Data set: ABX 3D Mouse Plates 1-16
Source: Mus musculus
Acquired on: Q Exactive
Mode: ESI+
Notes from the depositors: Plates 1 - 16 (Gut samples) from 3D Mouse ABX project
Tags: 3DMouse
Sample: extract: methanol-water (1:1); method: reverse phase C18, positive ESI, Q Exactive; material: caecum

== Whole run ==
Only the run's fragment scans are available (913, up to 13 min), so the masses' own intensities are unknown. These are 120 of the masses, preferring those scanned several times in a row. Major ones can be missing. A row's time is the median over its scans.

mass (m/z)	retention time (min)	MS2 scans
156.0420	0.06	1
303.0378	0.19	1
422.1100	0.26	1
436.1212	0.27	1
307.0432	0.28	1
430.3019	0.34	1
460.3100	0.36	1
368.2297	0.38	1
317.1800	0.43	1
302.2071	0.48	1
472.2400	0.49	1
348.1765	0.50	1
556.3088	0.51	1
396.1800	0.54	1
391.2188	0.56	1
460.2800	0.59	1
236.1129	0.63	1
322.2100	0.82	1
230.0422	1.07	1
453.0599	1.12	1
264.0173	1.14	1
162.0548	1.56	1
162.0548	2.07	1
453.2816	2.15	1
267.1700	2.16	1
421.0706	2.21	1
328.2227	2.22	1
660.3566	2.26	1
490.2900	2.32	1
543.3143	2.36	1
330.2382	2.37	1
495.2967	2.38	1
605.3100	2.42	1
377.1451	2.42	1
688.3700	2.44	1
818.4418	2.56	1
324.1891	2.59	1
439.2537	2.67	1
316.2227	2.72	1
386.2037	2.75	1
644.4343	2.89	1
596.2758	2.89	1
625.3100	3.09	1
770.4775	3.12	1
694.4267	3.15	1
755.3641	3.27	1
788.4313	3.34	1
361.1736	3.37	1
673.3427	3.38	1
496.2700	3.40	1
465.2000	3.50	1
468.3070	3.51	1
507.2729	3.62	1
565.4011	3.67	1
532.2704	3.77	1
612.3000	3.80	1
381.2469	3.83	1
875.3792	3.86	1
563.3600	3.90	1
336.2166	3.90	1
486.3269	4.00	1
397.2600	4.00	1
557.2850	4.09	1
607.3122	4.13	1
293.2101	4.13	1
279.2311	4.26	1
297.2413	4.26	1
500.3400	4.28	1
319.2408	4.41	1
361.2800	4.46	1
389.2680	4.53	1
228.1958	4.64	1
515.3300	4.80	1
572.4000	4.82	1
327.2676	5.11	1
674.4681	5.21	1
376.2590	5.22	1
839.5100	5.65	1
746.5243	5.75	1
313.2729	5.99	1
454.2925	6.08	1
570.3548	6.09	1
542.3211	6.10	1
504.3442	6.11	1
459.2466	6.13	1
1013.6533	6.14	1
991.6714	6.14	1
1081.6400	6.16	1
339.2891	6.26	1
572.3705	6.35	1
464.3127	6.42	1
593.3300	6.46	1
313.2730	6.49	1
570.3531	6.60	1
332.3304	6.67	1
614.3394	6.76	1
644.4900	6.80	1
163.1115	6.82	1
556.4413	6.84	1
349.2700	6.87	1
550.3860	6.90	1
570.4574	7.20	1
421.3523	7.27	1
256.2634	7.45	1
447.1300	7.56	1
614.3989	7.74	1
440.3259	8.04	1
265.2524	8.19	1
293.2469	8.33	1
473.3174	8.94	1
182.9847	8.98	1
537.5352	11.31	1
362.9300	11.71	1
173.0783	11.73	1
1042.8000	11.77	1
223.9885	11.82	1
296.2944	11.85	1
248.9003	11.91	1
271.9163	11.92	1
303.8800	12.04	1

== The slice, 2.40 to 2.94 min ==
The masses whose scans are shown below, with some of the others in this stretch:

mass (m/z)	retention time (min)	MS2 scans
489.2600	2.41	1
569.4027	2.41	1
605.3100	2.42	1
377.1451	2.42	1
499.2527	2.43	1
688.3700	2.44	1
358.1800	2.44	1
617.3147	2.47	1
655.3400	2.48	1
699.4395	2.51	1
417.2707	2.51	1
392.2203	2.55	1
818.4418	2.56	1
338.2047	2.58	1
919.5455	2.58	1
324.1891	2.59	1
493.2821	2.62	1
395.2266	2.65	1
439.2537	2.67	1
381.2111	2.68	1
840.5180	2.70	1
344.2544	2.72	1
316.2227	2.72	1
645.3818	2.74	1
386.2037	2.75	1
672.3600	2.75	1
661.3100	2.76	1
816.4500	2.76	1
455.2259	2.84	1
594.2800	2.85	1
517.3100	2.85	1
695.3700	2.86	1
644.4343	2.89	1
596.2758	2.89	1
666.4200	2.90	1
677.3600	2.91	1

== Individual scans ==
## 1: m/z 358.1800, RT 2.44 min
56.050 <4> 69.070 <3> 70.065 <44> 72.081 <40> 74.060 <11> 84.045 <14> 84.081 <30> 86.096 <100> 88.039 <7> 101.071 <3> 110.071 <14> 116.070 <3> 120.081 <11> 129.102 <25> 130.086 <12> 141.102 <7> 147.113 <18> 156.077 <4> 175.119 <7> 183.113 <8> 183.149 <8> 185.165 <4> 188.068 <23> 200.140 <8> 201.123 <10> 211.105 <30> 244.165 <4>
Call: Small ions: 147.113 C6H15N2O2+, 141.102 C7H13N2O+, 130.086 C6H12NO2+, 129.102 C6H13N2O+, 120.081 C8H10N+, 110.071 C5H8N3+, 88.039 C3H6NO2+, 86.096 C5H12N+, 84.081 C5H10N+, 84.045 C4H6NO+, 74.060 C3H8NO+, 72.081 C4H10N+, 70.065 C4H8N+. Often a marker: 86.096 (leucine or isoleucine immonium), 84.081 (lysine or pipecolate immonium), 70.065 (proline immonium); isomers are possible.

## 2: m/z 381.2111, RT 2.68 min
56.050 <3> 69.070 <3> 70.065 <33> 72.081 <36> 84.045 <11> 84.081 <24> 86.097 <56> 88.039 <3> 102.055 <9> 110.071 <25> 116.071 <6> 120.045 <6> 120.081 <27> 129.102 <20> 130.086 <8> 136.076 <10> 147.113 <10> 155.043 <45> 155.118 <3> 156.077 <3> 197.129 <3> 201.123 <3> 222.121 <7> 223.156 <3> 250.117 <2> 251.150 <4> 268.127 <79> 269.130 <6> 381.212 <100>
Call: C16H30N4NaO5+; most likely C16H30N4O5 as [M+Na]+. No structure assigned. Confidence 0.91.
Annotated peaks:
  381.212: C16H30N4NaO5+ (precursor)
  268.127: C10H19N3NaO4+
  251.150: C12H19N4O2+
  222.121: C9H17N3NaO2+
  155.043: C4H8N2NaO3+
  147.113: C6H15N2O2+
  136.076: C8H10NO+
  130.086: C6H12NO2+
  129.102: C6H13N2O+
  120.081: C8H10N+
  120.045: C7H6NO+
  116.071: C5H10NO2+
  110.071: C5H8N3+
  102.055: C4H8NO2+
  86.097: C5H12N+
  84.081: C5H10N+
  84.045: C4H6NO+
  72.081: C4H10N+
  70.065: C4H8N+

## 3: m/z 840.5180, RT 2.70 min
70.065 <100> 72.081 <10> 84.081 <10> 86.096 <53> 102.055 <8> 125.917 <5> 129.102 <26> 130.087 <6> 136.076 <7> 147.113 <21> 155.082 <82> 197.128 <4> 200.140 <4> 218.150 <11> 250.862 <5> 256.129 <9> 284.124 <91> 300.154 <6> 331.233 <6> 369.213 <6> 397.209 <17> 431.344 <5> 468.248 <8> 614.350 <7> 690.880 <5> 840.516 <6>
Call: C39H70N9O11+; most likely C39H69N9O11 as [M+H]+. No structure assigned. Confidence 0.74.
Annotated peaks:
  840.516: C39H70N9O11+ (precursor)
  431.344: C19H43N8O3+
  331.233: C15H31N4O4+
  284.124: C12H18N3O5+
  256.129: C11H18N3O4+
  218.150: C9H20N3O3+
  200.140: C9H18N3O2+
  197.128: C10H17N2O2+
  155.082: C7H11N2O2+
  147.113: C6H15N2O2+
  136.076: C8H10NO+
  130.087: C6H12NO2+
  129.102: C6H13N2O+
  102.055: C4H8NO2+
  86.096: C5H12N+
  84.081: C5H10N+
  72.081: C4H10N+
  70.065: C4H8N+

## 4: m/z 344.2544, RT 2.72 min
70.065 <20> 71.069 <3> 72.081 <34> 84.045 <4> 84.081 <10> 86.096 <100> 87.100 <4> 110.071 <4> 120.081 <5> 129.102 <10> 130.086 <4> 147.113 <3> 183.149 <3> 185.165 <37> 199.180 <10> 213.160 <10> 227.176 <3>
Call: C17H34N3O4+; most likely C17H33N3O4 as [M+H]+. No structure assigned. Confidence 0.96. Class: Polypeptides.
Ranked candidates for C17H33N3O4 [M+H]+:
  Val-Ile-Ile, CCC(C)C(NC(=O)C(NC(=O)C(N)C(C)C)C(C)CC)C(=O)O, p=6%
  Val-Ile-Leu, CCC(C)C(NC(=O)C(N)C(C)C)C(=O)NC(CC(C)C)C(=O)O, p=4%
  Val-Leu-Ile, CCC(C)C(NC(=O)C(CC(C)C)NC(=O)C(N)C(C)C)C(=O)O, p=3%
  other, p=87%
Annotated peaks:
  213.160: C11H21N2O2+
  199.180: C11H23N2O+
  185.165: C10H21N2O+
  129.102: C6H13N2O+
  120.081: C8H10N+
  110.071: C5H8N3+
  86.096: C5H12N+
  84.081: C5H10N+
  72.081: C4H10N+
  70.065: C4H8N+

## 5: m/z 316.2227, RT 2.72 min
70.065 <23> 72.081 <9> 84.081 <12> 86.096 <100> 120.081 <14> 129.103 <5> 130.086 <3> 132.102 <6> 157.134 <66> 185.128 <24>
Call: [M+H]+ of C15H29N3O4; a weak lead is Ala-Leu-Ile, CCC(C)C(NC(=O)C(CC(C)C)NC(=O)C(C)N)C(=O)O or something close to it. Confidence 0.51.
Annotated peaks:
  185.128: C9H17N2O2+
  157.134: C8H17N2O+
  132.102: C6H14NO2+
  129.103: C6H13N2O+
  120.081: C8H10N+
  86.096: C5H12N+
  84.081: C5H10N+
  72.081: C4H10N+
  70.065: C4H8N+

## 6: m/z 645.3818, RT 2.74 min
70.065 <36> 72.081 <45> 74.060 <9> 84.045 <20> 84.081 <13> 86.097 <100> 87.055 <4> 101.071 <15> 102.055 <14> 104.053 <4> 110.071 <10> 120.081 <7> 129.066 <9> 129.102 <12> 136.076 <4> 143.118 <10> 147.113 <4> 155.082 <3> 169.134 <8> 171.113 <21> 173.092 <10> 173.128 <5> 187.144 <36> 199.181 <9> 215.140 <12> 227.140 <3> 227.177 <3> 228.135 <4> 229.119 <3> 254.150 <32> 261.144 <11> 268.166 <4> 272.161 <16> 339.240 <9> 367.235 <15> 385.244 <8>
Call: C29H53N6O10+; most likely C29H52N6O10 as [M+H]+. No structure assigned. Confidence 0.75.
Annotated peaks:
  339.240: C17H31N4O3+
  272.161: C12H22N3O4+
  268.166: C13H22N3O3+
  261.144: C11H21N2O5+
  254.150: C12H20N3O3+
  215.140: C10H19N2O3+
  199.181: C11H23N2O+
  187.144: C9H19N2O2+
  173.128: C8H17N2O2+
  173.092: C7H13N2O3+
  171.113: C8H15N2O2+
  169.134: C9H17N2O+
  147.113: C6H15N2O2+
  143.118: C7H15N2O+
  129.102: C6H13N2O+
  129.066: C5H9N2O2+
  120.081: C8H10N+
  110.071: C5H8N3+
  102.055: C4H8NO2+
  101.071: C4H9N2O+
  86.097: C5H12N+
  84.081: C5H10N+
  84.045: C4H6NO+
  74.060: C3H8NO+
  72.081: C4H10N+
  70.065: C4H8N+

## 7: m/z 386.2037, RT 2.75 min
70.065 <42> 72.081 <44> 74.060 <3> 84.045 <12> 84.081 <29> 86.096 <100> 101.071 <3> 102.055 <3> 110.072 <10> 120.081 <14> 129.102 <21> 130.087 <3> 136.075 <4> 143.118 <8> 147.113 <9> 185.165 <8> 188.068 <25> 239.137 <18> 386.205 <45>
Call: C19H29N3NaO4+; most likely C19H29N3O4 as [M+Na]+. No structure assigned. Confidence 0.90.
Ranked candidates for C19H29N3O4 [M+Na]+:
  Val-Val-Phe, CC(C)C(N)C(=O)NC(C(=O)NC(Cc1ccccc1)C(=O)O)C(C)C, p=48%
  other, p=52%
Annotated peaks:
  386.205: C19H29N3NaO4+ (precursor)
  239.137: C10H20N2NaO3+
  188.068: C9H11NNaO2+
  185.165: C10H21N2O+
  147.113: C6H15N2O2+
  143.118: C7H15N2O+
  136.075: C8H10NO+
  129.102: C6H13N2O+
  120.081: C8H10N+
  110.072: C5H8N3+
  86.096: C5H12N+
  84.081: C5H10N+
  84.045: C4H6NO+
  72.081: C4H10N+
  70.065: C4H8N+

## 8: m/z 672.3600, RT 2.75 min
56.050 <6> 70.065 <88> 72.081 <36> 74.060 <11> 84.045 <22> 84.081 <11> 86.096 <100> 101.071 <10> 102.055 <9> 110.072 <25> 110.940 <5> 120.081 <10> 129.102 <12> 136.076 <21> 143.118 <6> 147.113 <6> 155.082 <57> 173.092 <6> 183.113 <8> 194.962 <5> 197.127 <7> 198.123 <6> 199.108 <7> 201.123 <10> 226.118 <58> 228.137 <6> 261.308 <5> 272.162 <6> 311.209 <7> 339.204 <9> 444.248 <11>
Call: Small ions: 173.092 C7H13N2O3+, 155.082 C7H11N2O2+, 147.113 C6H15N2O2+, 143.118 C7H15N2O+, 136.076 C8H10NO+, 129.102 C6H13N2O+, 120.081 C8H10N+, 102.055 C4H8NO2+, 101.071 C4H9N2O+, 86.096 C5H12N+, 84.081 C5H10N+, 84.045 C4H6NO+, 74.060 C3H8NO+, 72.081 C4H10N+, 70.065 C4H8N+, 56.050 C3H6N+. Often a marker: 136.076 (tyrosine immonium), 86.096 (leucine or isoleucine immonium), 84.045 (glutamate or glutamine fragment); isomers are possible.

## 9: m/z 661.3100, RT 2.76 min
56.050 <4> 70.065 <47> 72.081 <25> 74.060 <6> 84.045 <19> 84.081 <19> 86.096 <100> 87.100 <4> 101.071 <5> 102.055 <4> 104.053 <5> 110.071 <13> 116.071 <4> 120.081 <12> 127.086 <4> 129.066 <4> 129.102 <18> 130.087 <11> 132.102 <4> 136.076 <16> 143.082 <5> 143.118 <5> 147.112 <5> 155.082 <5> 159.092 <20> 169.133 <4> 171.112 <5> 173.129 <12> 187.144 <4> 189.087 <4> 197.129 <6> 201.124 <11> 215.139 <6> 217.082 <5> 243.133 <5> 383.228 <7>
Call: Small ions: 159.092 C10H11N2+, 143.118 C7H15N2O+, 136.076 C8H10NO+, 130.087 C6H12NO2+, 129.102 C6H13N2O+, 120.081 C8H10N+, 110.071 C5H8N3+, 101.071 C4H9N2O+, 86.096 C5H12N+, 84.081 C5H10N+, 84.045 C4H6NO+, 74.060 C3H8NO+, 72.081 C4H10N+, 70.065 C4H8N+. Often a marker: 159.092 (tryptophan immonium), 136.076 (tyrosine immonium), 86.096 (leucine or isoleucine immonium); isomers are possible.

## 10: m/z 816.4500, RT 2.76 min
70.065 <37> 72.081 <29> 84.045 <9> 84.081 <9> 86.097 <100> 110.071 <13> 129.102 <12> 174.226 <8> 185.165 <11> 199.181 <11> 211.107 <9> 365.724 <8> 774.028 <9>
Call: Small ions: 129.102 C6H13N2O+, 110.071 C5H8N3+, 86.097 C5H12N+, 84.081 C5H10N+, 84.045 C4H6NO+, 72.081 C4H10N+, 70.065 C4H8N+. Often a marker: 86.097 (leucine or isoleucine immonium), 70.065 (proline immonium); isomers are possible.

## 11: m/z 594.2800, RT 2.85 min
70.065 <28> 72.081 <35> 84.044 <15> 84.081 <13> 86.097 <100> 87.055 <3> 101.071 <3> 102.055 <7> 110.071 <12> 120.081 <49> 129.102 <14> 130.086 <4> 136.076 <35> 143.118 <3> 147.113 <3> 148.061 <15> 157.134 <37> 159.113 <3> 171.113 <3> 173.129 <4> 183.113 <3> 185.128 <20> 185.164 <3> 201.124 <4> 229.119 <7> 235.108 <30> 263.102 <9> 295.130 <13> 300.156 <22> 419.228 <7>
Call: Tentative composition C24H45N6O7S2+. The selected precursor is its M+1 isotope peak. Confidence 0.68.

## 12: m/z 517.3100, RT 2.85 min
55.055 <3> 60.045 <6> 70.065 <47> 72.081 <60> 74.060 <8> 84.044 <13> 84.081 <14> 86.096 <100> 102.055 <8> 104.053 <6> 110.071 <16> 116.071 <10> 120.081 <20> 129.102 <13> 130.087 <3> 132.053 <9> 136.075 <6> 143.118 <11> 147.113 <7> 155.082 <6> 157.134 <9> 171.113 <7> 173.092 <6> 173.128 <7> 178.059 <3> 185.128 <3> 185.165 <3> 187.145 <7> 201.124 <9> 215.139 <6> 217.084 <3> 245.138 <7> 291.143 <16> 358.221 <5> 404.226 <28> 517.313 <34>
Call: C24H42N6NaO5+; most likely C24H42N6O5 as [M+Na]+. No structure assigned. This ion alone may not settle the call. Confidence 0.80.
Annotated peaks:
  517.313: C24H42N6NaO5+ (precursor)
  404.226: C18H31N5NaO4+
  358.221: C17H29N5NaO2+
  291.143: C12H20N4NaO3+
  215.139: C10H19N2O3+
  201.124: C9H17N2O3+
  187.145: C9H19N2O2+
  173.128: C8H17N2O2+
  173.092: C7H13N2O3+
  171.113: C8H15N2O2+
  157.134: C8H17N2O+
  155.082: C7H11N2O2+
  147.113: C6H15N2O2+
  143.118: C7H15N2O+
  136.075: C8H10NO+
  132.053: C5H7N3Na+
  129.102: C6H13N2O+
  120.081: C8H10N+
  116.071: C5H10NO2+
  110.071: C5H8N3+
  102.055: C4H8NO2+
  86.096: C5H12N+
  84.081: C5H10N+
  84.044: C4H6NO+
  74.060: C3H8NO+
  72.081: C4H10N+
  70.065: C4H8N+
  60.045: C2H6NO+

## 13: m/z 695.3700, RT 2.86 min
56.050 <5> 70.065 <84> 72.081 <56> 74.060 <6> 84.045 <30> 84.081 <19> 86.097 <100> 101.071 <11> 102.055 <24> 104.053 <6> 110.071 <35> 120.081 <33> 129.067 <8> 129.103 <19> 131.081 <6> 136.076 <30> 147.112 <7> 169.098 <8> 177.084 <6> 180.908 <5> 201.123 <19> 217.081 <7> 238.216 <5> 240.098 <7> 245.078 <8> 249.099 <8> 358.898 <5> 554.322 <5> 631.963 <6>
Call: Ranked ion formulas (unconfirmed): C30H55N4O14+ 0.19. Small ions: 169.098 C8H13N2O2+, 136.076 C8H10NO+, 131.081 C5H11N2O2+, 129.103 C6H13N2O+, 120.081 C8H10N+, 110.071 C5H8N3+, 102.055 C4H8NO2+, 101.071 C4H9N2O+, 86.097 C5H12N+, 84.081 C5H10N+, 84.045 C4H6NO+, 74.060 C3H8NO+, 72.081 C4H10N+, 70.065 C4H8N+, 56.050 C3H6N+. Often a marker: 136.076 (tyrosine immonium), 120.081 (phenylalanine immonium), 110.071 (histidine immonium); isomers are possible.

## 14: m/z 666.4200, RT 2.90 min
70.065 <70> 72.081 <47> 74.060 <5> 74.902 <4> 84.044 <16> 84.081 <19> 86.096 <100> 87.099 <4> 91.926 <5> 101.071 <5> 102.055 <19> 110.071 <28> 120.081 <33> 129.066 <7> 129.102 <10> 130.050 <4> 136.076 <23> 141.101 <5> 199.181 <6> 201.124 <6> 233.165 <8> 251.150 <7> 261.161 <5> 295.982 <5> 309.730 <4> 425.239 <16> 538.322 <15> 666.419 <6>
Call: Small ions: 136.076 C8H10NO+, 129.102 C6H13N2O+, 129.066 C5H9N2O2+, 120.081 C8H10N+, 110.071 C5H8N3+, 102.055 C4H8NO2+, 86.096 C5H12N+, 84.081 C5H10N+, 84.044 C4H6NO+, 74.060 C3H8NO+, 72.081 C4H10N+, 70.065 C4H8N+. Often a marker: 136.076 (tyrosine immonium), 120.081 (phenylalanine immonium), 110.071 (histidine immonium); isomers are possible.

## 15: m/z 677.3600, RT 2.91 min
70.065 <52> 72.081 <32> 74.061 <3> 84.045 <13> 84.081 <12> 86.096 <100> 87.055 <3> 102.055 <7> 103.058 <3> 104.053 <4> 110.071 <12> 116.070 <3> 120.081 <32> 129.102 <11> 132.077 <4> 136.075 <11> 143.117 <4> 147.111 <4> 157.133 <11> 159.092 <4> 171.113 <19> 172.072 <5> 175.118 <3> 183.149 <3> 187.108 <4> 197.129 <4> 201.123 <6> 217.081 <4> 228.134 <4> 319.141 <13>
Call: Ranked ion formulas (unconfirmed): C30H53N4O13+ 0.09. Small ions: 157.133 C8H17N2O+, 129.102 C6H13N2O+, 120.081 C8H10N+, 110.071 C5H8N3+, 102.055 C4H8NO2+, 86.096 C5H12N+, 84.081 C5H10N+, 84.045 C4H6NO+, 72.081 C4H10N+, 70.065 C4H8N+. Often a marker: 120.081 (phenylalanine immonium), 86.096 (leucine or isoleucine immonium), 70.065 (proline immonium); isomers are possible.

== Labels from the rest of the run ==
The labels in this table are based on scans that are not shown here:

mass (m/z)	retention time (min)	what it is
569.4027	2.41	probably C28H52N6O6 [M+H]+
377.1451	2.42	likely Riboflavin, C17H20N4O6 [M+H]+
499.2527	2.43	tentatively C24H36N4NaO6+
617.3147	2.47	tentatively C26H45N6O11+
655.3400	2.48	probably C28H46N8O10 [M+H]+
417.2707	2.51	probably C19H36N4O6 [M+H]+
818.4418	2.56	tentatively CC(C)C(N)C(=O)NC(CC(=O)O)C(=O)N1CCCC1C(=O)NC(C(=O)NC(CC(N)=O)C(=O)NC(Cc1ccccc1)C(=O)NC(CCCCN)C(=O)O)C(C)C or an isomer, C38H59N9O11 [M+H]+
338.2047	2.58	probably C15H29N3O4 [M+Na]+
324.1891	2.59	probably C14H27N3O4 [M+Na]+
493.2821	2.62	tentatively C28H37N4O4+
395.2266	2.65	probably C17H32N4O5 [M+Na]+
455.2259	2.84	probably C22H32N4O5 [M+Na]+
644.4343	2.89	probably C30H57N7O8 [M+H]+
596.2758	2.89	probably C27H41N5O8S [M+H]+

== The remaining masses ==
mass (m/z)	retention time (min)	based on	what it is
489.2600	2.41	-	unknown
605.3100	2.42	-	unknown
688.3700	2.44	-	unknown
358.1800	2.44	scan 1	unknown
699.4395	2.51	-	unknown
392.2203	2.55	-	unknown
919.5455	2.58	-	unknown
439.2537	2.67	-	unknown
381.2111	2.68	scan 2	probably C16H30N4O5 [M+Na]+
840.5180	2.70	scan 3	probably C39H69N9O11 [M+H]+
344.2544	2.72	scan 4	probably C17H33N3O4 [M+H]+
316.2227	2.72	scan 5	tentatively Ala-Leu-Ile or an isomer, C15H29N3O4 [M+H]+
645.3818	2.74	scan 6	probably C29H52N6O10 [M+H]+
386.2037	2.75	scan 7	probably C19H29N3O4 [M+Na]+
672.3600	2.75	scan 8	unknown
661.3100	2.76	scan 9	unknown
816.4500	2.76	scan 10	unknown
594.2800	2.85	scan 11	perhaps an isotope peak of C24H45N6O7S2+
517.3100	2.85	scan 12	probably C24H42N6O5 [M+Na]+
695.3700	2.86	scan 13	unknown
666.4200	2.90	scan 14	unknown
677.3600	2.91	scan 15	unknown